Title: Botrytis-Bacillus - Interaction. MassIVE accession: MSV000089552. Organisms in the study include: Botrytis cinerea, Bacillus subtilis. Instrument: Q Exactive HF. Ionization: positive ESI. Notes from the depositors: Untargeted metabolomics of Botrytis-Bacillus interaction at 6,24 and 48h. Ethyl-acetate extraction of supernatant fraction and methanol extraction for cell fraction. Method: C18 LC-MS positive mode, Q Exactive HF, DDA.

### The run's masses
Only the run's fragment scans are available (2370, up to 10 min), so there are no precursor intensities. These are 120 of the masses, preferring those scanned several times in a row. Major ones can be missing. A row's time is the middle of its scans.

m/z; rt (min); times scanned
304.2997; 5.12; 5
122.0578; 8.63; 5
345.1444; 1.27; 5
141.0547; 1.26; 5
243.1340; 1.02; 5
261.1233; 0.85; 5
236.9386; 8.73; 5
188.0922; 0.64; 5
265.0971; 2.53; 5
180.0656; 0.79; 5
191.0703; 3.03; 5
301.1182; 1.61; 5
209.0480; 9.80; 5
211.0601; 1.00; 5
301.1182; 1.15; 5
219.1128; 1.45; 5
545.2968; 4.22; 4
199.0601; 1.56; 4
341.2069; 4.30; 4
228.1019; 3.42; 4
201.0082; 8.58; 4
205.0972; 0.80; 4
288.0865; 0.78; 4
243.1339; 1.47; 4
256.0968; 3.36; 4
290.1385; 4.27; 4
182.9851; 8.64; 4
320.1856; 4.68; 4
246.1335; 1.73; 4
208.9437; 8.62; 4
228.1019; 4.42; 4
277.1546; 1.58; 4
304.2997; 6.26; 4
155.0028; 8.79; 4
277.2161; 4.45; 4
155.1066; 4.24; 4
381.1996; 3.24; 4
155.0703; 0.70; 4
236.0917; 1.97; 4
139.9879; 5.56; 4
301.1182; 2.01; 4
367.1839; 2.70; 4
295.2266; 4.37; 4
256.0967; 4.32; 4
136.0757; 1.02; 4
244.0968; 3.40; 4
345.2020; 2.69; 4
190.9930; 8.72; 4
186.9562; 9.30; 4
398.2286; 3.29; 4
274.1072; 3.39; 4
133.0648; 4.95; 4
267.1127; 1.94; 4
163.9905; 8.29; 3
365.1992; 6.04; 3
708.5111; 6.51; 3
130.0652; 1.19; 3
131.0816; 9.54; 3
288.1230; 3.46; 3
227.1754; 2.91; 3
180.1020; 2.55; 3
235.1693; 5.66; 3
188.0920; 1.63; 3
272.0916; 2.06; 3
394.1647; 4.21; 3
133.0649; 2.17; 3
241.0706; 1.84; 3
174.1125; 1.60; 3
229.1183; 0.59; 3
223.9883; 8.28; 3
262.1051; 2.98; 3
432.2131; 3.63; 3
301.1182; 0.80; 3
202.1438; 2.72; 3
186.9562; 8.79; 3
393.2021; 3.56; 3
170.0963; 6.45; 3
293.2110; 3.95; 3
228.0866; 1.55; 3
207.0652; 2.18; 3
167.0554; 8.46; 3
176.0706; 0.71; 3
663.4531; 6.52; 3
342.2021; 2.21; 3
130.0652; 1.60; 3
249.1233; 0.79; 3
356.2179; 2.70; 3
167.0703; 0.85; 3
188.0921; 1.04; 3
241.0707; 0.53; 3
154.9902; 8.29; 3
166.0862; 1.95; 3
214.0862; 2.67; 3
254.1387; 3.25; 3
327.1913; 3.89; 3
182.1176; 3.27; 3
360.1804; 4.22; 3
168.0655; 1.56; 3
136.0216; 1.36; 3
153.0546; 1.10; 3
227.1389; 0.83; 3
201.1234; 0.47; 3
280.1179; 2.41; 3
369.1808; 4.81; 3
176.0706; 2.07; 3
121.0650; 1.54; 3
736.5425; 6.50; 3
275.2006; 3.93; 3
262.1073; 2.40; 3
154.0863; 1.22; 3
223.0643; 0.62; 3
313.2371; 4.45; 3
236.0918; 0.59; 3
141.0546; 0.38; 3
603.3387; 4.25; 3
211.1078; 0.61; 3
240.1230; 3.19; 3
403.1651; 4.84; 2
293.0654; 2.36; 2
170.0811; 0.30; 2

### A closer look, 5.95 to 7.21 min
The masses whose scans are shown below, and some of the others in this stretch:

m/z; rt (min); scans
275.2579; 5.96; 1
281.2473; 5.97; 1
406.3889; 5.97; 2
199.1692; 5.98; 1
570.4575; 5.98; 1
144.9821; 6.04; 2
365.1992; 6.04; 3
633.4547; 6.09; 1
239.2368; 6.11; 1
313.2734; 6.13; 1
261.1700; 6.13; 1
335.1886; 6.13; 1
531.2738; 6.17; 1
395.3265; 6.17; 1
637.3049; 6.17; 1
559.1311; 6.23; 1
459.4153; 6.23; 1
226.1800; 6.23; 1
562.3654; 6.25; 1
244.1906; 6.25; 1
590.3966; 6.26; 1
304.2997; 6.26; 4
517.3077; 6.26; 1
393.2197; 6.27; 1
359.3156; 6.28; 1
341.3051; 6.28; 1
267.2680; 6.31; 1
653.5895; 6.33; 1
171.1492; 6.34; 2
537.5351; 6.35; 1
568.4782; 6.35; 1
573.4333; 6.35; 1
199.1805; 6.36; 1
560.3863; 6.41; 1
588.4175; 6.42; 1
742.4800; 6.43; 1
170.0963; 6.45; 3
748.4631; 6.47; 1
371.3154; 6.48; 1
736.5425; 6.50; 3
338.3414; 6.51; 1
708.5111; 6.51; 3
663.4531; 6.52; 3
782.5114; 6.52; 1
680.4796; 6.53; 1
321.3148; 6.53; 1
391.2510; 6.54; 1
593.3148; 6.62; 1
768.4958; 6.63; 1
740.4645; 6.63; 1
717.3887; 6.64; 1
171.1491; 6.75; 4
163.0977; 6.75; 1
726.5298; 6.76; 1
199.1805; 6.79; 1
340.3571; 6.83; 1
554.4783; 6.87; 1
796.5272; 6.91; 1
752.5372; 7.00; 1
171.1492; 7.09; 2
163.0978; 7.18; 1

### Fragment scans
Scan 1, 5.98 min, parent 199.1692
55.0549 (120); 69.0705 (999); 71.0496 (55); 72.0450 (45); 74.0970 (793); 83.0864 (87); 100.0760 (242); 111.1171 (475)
Likely formula C12H22O2 ([M+H]+, ion C12H23O2+). Estimated probability 0.96.
Peaks: 111.1171 C8H15+ loss of C4H8O2; 83.0864 C6H11+; 71.0496 C4H7O+; 69.0705 C5H9+; 55.0549 C4H7+

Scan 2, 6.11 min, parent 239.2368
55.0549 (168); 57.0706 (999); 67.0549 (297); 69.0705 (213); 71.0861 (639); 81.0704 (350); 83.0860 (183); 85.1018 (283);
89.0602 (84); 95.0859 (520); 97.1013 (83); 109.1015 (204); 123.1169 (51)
Ion formula C16H31O+; adduct and structure open. Estimated probability 1.00. Class: Fatty Acyls.
Peaks: 123.1169 C9H15+; 109.1015 C8H13+; 97.1013 C7H13+; 95.0859 C7H11+; 85.1018 C6H13+; 83.0860 C6H11+; 81.0704 C6H9+; 71.0861 C5H11+; 69.0705 C5H9+; 67.0549 C5H7+; 57.0706 C4H9+; 55.0549 C4H7+

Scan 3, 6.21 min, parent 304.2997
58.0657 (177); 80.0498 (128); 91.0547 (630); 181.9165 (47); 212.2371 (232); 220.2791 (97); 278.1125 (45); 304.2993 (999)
Benzododecinium, CCCCCCCCCCCC[N+](C)(C)Cc1ccccc1 or a close isomer (C21H38N, [M]+). Estimated probability 0.94.
Peaks: 304.2993 C21H38N+ (precursor); 212.2371 C14H30N+ loss of C7H8; 91.0547 C7H7+; 80.0498 C5H6N+; 58.0657 C3H8N+

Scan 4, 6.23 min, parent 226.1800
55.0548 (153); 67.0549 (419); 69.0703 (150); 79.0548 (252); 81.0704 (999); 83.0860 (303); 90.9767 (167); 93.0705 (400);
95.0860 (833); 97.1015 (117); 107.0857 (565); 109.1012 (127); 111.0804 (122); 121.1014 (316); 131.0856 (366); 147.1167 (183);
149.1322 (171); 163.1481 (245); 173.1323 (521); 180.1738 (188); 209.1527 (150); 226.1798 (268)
Ion formula C13H24NO2+; adduct and structure open. Estimated probability 1.00.
Peaks: 226.1798 C13H24NO2+ (precursor); 173.1323 C13H17+ loss of 2 H2O + NH3; 163.1481 C12H19+ loss of CH5NO2; 149.1322 C11H17+ loss of C2H7NO2; 147.1167 C11H15+; 131.0856 C10H11+; 121.1014 C9H13+; 111.0804 C7H11O+; 109.1012 C8H13+; 107.0857 C8H11+; 97.1015 C7H13+; 95.0860 C7H11+; 93.0705 C7H9+; 83.0860 C6H11+; 81.0704 C6H9+; 79.0548 C6H7+; 69.0703 C5H9+; 67.0549 C5H7+; 55.0548 C4H7+

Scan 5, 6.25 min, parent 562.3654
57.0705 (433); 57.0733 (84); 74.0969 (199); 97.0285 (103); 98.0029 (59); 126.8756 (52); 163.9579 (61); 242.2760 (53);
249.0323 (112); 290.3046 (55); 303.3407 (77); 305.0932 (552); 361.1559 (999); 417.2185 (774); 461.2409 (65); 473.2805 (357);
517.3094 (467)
Precursor loses C2H7N to 517.3094. Fragments with one fitting formula: 97.0285 C5H5O2+, 74.0969 C4H12N+. Formula: undetermined. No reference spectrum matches.

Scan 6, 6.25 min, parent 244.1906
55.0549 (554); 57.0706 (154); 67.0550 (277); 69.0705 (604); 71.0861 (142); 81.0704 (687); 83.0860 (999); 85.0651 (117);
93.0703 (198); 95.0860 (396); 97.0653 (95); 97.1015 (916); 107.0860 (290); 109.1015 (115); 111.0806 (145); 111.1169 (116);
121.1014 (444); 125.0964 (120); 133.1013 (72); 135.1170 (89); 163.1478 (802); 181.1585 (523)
Ion formula C13H26NO3+; adduct and structure open. Estimated probability 1.00.
Peaks: 181.1585 C12H21O+ loss of CH5NO2; 163.1478 C12H19+; 135.1170 C10H15+; 133.1013 C10H13+; 125.0964 C8H13O+; 121.1014 C9H13+; 111.1169 C8H15+; 111.0806 C7H11O+; 109.1015 C8H13+; 107.0860 C8H11+; 97.1015 C7H13+; 97.0653 C6H9O+; 95.0860 C7H11+; 93.0703 C7H9+; 85.0651 C5H9O+; 83.0860 C6H11+; 81.0704 C6H9+; 71.0861 C5H11+; 69.0705 C5H9+; 67.0550 C5H7+; 57.0706 C4H9+; 55.0549 C4H7+

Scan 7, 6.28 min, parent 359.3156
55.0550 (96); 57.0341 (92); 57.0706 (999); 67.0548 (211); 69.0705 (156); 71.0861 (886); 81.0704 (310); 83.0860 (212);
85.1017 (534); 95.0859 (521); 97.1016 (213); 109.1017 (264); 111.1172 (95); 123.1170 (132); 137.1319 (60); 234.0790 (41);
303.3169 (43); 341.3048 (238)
C21H42O4, seen as [M+H]+: MG 18:0. The spectrum gives chain length, not branching or attachment site. (monoacylglycerol).
Peaks: 137.1319 C10H17+; 123.1170 C9H15+; 111.1172 C8H15+; 109.1017 C8H13+; 97.1016 C7H13+; 95.0859 C7H11+; 85.1017 C6H13+; 83.0860 C6H11+; 81.0704 C6H9+; 71.0861 C5H11+; 69.0705 C5H9+; 67.0548 C5H7+; 57.0706 C4H9+; 57.0341 C3H5O+; 55.0550 C4H7+

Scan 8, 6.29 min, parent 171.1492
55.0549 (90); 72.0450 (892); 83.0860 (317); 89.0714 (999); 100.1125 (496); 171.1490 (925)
Likely formula C9H18N2O ([M+H]+, ion C9H19N2O+). Estimated probability 0.92.
Peaks: 171.1490 C9H19N2O+ (precursor); 100.1125 C6H14N+ loss of C3H5NO; 89.0714 C3H9N2O+ loss of C6H10; 83.0860 C6H11+ loss of C3H8N2O; 72.0450 C3H6NO+ loss of C6H13N; 55.0549 C4H7+

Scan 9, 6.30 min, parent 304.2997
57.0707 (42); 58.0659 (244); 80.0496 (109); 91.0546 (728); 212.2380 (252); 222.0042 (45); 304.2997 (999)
Benzododecinium, CCCCCCCCCCCC[N+](C)(C)Cc1ccccc1 or a close isomer (C21H38N, [M]+). Estimated probability 0.96. Class: Benzene and substituted derivatives.
Peaks: 304.2997 C21H38N+ (precursor); 212.2380 C14H30N+ loss of C7H8; 91.0546 C7H7+; 80.0496 C5H6N+; 58.0659 C3H8N+; 57.0707 C4H9+

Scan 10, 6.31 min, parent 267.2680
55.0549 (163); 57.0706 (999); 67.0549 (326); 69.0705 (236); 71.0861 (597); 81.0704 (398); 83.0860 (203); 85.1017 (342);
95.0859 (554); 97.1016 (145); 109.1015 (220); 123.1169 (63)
Ion formula C18H35O+; adduct and structure open. Estimated probability 1.00. Class: Fatty Acyls.
Peaks: 123.1169 C9H15+; 109.1015 C8H13+; 97.1016 C7H13+; 95.0859 C7H11+; 85.1017 C6H13+; 83.0860 C6H11+; 81.0704 C6H9+; 71.0861 C5H11+; 69.0705 C5H9+; 67.0549 C5H7+; 57.0706 C4H9+; 55.0549 C4H7+

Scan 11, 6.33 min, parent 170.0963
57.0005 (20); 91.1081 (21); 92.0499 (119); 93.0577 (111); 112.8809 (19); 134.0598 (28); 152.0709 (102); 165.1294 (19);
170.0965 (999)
Ion formula C12H12N+; adduct and structure open. Estimated probability 0.98. Class: Benzene and substituted derivatives.
Peaks: 170.0965 C12H12N+ (precursor); 93.0577 C6H7N+•; 92.0499 C6H6N+ loss of C6H6

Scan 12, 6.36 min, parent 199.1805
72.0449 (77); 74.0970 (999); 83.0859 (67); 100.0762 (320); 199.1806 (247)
Likely formula C11H22N2O ([M+H]+, ion C11H23N2O+). Estimated probability 0.96. Class: Organic carbonic acids and derivatives.
Structure candidates for C11H22N2O [M+H]+, most likely first: 3-cyclohexyl-1,1-diethylurea, CCN(CC)C(=O)NC1CCCCC1 20%; none of these 80%
Peaks: 199.1806 C11H23N2O+ (precursor); 100.0762 C5H10NO+ loss of C6H13N; 83.0859 C6H11+; 74.0970 C4H12N+; 72.0449 C3H6NO+

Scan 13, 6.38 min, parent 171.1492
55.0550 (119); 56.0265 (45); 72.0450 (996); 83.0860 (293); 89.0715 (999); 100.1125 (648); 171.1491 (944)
Likely formula C9H18N2O ([M+H]+, ion C9H19N2O+). Estimated probability 0.93.
Peaks: 171.1491 C9H19N2O+ (precursor); 100.1125 C6H14N+ loss of C3H5NO; 89.0715 C3H9N2O+ loss of C6H10; 83.0860 C6H11+ loss of C3H8N2O; 72.0450 C3H6NO+ loss of C6H13N; 55.0550 C4H7+

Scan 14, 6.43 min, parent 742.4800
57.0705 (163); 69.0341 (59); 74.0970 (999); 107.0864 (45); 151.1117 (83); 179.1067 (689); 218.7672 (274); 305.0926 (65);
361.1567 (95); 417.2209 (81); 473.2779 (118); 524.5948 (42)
Fragments with one fitting formula: 151.1117 C10H15O+, 74.0970 C4H12N+, 69.0341 C4H5O+. Formula: undetermined. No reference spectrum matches.

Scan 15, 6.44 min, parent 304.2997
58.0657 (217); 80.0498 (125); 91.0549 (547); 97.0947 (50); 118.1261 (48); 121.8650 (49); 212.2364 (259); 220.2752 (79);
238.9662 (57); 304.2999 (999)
Ion formula C21H38N+; adduct and structure open. Estimated probability 0.98. Class: Benzene and substituted derivatives. This scan alone may not settle the call.
Peaks: 304.2999 C21H38N+ (precursor); 91.0549 C7H7+; 80.0498 C5H6N+; 58.0657 C3H8N+

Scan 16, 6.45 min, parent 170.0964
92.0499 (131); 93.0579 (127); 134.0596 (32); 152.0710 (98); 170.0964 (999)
Ion formula C12H12N+; adduct and structure open. Estimated probability 1.00.
Peaks: 170.0964 C12H12N+ (precursor); 93.0579 C6H7N+•; 92.0499 C6H6N+ loss of C6H6

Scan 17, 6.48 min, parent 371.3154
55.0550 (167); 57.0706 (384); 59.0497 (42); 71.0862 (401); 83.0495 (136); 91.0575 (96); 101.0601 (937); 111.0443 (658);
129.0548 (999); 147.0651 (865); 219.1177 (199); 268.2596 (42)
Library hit: Di(2-ethylhexyl) adipate; C22H42O4; [M+H]+; C(CC)CC(CC)COC(=O)CCCCC(=O)OCC(CC)CCCC. Class: Lipids and lipid-like molecules / Fatty Acyls.
Peaks: 147.0651 C6H11O4+; 129.0548 C6H9O3+; 111.0443 C6H7O2+; 101.0601 C5H9O2+; 83.0495 C5H7O+; 71.0862 C5H11+; 57.0706 C4H9+ (*CCCC); 55.0550 C4H7+

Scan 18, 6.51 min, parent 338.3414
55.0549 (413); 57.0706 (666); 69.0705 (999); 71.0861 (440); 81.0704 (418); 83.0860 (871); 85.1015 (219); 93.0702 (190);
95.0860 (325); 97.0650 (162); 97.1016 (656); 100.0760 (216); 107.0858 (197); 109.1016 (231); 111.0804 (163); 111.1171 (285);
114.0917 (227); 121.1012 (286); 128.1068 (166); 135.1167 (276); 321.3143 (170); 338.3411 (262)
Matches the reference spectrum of FA 22:1 amide: C22H43NO, ion [M+H]+. Double-bond position and branching are not determined.
Peaks: 338.3411 C22H44NO+ (precursor); 135.1167 C10H15+; 128.1068 C7H14NO+; 121.1012 C9H13+; 114.0917 C6H12NO+; 111.1171 C8H15+; 111.0804 C7H11O+; 109.1016 C8H13+; 107.0858 C8H11+; 100.0760 C5H10NO+; 97.1016 C7H13+; 97.0650 C6H9O+; 95.0860 C7H11+; 93.0702 C7H9+; 85.1015 C6H13+; 83.0860 C6H11+; 81.0704 C6H9+; 71.0861 C5H11+; 69.0705 C5H9+; 57.0706 C4H9+; 55.0549 C4H7+

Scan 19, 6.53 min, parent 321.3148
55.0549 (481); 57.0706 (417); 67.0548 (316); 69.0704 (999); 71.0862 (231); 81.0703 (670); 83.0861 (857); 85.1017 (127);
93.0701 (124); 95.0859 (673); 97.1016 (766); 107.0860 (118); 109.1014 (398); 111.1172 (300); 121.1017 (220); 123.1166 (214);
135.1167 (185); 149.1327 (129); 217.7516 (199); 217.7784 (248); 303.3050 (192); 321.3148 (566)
Appears at about the same time as scan 18, and together they fit one molecule, C22H43NO, as [M+H]+ there and [M+H-NH3]+ here. So this ion is probably C22H41O+.
Peaks: 321.3148 C22H41O+ (precursor); 303.3050 C22H39+ loss of H2O; 149.1327 C11H17+; 135.1167 C10H15+; 123.1166 C9H15+; 121.1017 C9H13+; 111.1172 C8H15+; 109.1014 C8H13+; 107.0860 C8H11+; 97.1016 C7H13+; 95.0859 C7H11+; 93.0701 C7H9+; 85.1017 C6H13+; 83.0861 C6H11+; 81.0703 C6H9+; 71.0862 C5H11+; 69.0704 C5H9+; 67.0548 C5H7+; 57.0706 C4H9+; 55.0549 C4H7+

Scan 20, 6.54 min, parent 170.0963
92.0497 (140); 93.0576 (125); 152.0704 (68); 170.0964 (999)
Ion formula C12H12N+; adduct and structure open. Estimated probability 1.00.
Peaks: 170.0964 C12H12N+ (precursor); 93.0576 C6H7N+•; 92.0497 C6H6N+ loss of C6H6

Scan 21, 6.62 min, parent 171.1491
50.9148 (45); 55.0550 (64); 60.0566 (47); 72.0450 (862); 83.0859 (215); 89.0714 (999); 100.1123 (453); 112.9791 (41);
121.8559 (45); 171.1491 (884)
Likely formula C9H18N2O ([M+H]+, ion C9H19N2O+). Estimated probability 0.92.
Peaks: 171.1491 C9H19N2O+ (precursor); 100.1123 C6H14N+ loss of C3H5NO; 89.0714 C3H9N2O+ loss of C6H10; 83.0859 C6H11+ loss of C3H8N2O; 72.0450 C3H6NO+ loss of C6H13N; 55.0550 C4H7+

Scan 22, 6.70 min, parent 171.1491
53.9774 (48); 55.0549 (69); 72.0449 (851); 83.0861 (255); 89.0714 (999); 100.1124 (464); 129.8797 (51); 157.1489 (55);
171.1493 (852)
Likely formula C9H18N2O ([M+H]+, ion C9H19N2O+). Estimated probability 0.92.
Peaks: 171.1493 C9H19N2O+ (precursor); 100.1124 C6H14N+ loss of C3H5NO; 89.0714 C3H9N2O+ loss of C6H10; 83.0861 C6H11+ loss of C3H8N2O; 72.0449 C3H6NO+ loss of C6H13N; 55.0549 C4H7+

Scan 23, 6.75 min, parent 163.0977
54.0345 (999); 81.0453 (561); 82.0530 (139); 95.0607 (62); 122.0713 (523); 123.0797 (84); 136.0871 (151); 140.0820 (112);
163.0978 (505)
Ion formula C8H11N4+; adduct and structure open. Estimated probability 1.00.
Peaks: 163.0978 C8H11N4+ (precursor); 136.0871 C7H10N3+ loss of HCN; 122.0713 C6H8N3+ loss of C2H3N; 95.0607 C5H7N2+ loss of C3H4N2; 81.0453 C4H5N2+ loss of C4H6N2; 54.0345 C3H4N+

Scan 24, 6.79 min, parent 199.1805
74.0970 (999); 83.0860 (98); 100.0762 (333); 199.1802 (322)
Likely formula C11H22N2O ([M+H]+, ion C11H23N2O+). Estimated probability 0.96. Class: Organic carbonic acids and derivatives.
Structure candidates for C11H22N2O [M+H]+, most likely first: 3-cyclohexyl-1,1-diethylurea, CCN(CC)C(=O)NC1CCCCC1 20%; none of these 80%
Peaks: 199.1802 C11H23N2O+ (precursor); 100.0762 C5H10NO+ loss of C6H13N; 83.0860 C6H11+; 74.0970 C4H12N+

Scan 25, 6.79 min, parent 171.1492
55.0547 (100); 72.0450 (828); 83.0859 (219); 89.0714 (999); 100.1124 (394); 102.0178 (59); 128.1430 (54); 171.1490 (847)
Likely formula C9H18N2O ([M+H]+, ion C9H19N2O+). Estimated probability 0.92.
Peaks: 171.1490 C9H19N2O+ (precursor); 128.1430 C8H18N+ loss of HNCO; 100.1124 C6H14N+ loss of C3H5NO; 89.0714 C3H9N2O+ loss of C6H10; 83.0859 C6H11+ loss of C3H8N2O; 72.0450 C3H6NO+ loss of C6H13N; 55.0547 C4H7+

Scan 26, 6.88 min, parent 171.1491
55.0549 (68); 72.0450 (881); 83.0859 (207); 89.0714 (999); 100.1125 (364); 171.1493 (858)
Likely formula C9H18N2O ([M+H]+, ion C9H19N2O+). Estimated probability 0.95.
Structure candidates for C9H18N2O [M+H]+, most likely first: 3-Cyclohexyl-1,1-dimethylurea, CN(C)C(=O)NC1CCCCC1 14%; none of these 86%
Peaks: 171.1493 C9H19N2O+ (precursor); 100.1125 C6H14N+ loss of C3H5NO; 89.0714 C3H9N2O+ loss of C6H10; 83.0859 C6H11+ loss of C3H8N2O; 72.0450 C3H6NO+ loss of C6H13N; 55.0549 C4H7+

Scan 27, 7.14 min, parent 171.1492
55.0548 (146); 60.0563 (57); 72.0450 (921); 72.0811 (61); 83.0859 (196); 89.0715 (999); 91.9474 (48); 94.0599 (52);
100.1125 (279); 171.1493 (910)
Likely formula C9H18N2O ([M+H]+, ion C9H19N2O+). Estimated probability 0.91.
Peaks: 171.1493 C9H19N2O+ (precursor); 100.1125 C6H14N+ loss of C3H5NO; 89.0715 C3H9N2O+ loss of C6H10; 83.0859 C6H11+ loss of C3H8N2O; 72.0811 C4H10N+ loss of C5H9NO; 72.0450 C3H6NO+ loss of C6H13N; 55.0548 C4H7+

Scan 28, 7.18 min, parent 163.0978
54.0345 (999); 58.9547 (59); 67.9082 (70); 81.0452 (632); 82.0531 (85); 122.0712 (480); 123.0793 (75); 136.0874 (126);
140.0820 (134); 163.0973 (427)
Ion formula C8H11N4+; adduct and structure open. Estimated probability 1.00.
Peaks: 163.0973 C8H11N4+ (precursor); 136.0874 C7H10N3+ loss of HCN; 122.0712 C6H8N3+ loss of C2H3N; 81.0452 C4H5N2+ loss of C4H6N2; 54.0345 C3H4N+

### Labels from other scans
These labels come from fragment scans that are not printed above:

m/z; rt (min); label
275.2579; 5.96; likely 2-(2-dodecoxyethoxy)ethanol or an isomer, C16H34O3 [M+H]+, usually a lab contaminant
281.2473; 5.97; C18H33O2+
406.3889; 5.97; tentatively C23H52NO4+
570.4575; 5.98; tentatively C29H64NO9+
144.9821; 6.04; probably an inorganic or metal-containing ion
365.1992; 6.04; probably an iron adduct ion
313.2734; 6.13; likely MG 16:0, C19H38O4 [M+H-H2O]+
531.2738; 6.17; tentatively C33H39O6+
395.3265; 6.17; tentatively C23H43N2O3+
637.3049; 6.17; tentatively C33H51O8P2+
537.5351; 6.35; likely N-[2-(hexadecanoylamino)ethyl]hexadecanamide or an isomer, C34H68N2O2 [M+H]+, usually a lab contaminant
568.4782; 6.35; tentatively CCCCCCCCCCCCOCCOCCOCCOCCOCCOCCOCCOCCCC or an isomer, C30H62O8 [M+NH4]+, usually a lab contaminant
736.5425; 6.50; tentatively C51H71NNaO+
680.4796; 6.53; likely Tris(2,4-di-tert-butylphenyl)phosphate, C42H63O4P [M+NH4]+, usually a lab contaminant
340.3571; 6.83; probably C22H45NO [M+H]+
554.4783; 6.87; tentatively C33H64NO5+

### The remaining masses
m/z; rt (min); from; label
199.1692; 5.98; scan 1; probably C12H22O2 [M+H]+
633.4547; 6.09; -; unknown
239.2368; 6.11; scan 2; C16H31O+
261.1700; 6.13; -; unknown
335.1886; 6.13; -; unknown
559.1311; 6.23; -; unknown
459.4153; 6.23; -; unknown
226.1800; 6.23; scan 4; C13H24NO2+
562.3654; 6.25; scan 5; unknown
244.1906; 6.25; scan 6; C13H26NO3+
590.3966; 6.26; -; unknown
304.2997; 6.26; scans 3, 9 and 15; Benzododecinium or an isomer, C21H38N [M]+, usually a lab contaminant
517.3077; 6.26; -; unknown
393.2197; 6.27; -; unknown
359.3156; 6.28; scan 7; putatively MG 18:0, C21H42O4 [M+H]+
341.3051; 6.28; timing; probably [M+H-H2O]+ of the molecule that gives 359.3156 (putatively MG 18:0)
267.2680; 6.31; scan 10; C18H35O+
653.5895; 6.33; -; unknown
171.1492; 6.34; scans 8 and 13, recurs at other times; probably C9H18N2O [M+H]+ (perhaps background, or a peak's tail)
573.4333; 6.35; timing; probably [M+Na]+ of the molecule that gives 568.4782 (tentatively CCCCCCCCCCCCOCCOCCOCCOCCOCCOCCOCCOCCCC or an isomer), usually a lab contaminant
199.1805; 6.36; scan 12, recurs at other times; probably C11H22N2O [M+H]+ (perhaps background, or a peak's tail)
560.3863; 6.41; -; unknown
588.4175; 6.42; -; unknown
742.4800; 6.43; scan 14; unknown
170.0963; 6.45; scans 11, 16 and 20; C12H12N+
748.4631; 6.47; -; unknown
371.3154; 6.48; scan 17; putatively Di(2-ethylhexyl) adipate, C22H42O4 [M+H]+, usually a lab contaminant
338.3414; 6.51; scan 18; putatively FA 22:1 amide, C22H43NO [M+H]+, usually a lab contaminant
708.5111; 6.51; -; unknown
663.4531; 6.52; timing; probably [M+H]+ of the molecule that gives 680.4796 (likely Tris(2,4-di-tert-butylphenyl)phosphate), usually a lab contaminant
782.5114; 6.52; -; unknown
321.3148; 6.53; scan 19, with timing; probably [M+H-NH3]+ of the molecule that gives 338.3414 (putatively FA 22:1 amide), usually a lab contaminant
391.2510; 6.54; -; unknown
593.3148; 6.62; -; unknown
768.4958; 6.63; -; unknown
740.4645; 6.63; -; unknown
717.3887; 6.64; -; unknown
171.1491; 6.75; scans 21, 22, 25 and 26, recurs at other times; probably C9H18N2O [M+H]+ (perhaps background, or a peak's tail)
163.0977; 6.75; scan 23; C8H11N4+
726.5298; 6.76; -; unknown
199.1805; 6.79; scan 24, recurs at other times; probably C11H22N2O [M+H]+ (perhaps background, or a peak's tail)
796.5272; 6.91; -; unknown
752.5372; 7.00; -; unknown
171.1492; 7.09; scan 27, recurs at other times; probably C9H18N2O [M+H]+ (perhaps background, or a peak's tail)
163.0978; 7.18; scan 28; C8H11N4+

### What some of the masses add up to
- At 6.28 min, 2 masses probably come from one molecule, putatively MG 18:0 (C21H42O4): 359.3156 [M+H]+ and 341.3051 [M+H-H2O]+.
- At 6.35 min, 2 masses probably come from one molecule, tentatively CCCCCCCCCCCCOCCOCCOCCOCCOCCOCCOCCOCCCC or an isomer (C30H62O8), usually a lab contaminant: 568.4782 [M+NH4]+ and 573.4333 [M+Na]+.
- At 6.51 min, 2 masses probably come from one molecule, putatively FA 22:1 amide (C22H43NO), usually a lab contaminant: 338.3414 [M+H]+ and 321.3148 [M+H-NH3]+.
- At 6.53 min, 2 masses probably come from one molecule, likely Tris(2,4-di-tert-butylphenyl)phosphate (C42H63O4P), usually a lab contaminant: 680.4796 [M+NH4]+ and 663.4531 [M+H]+.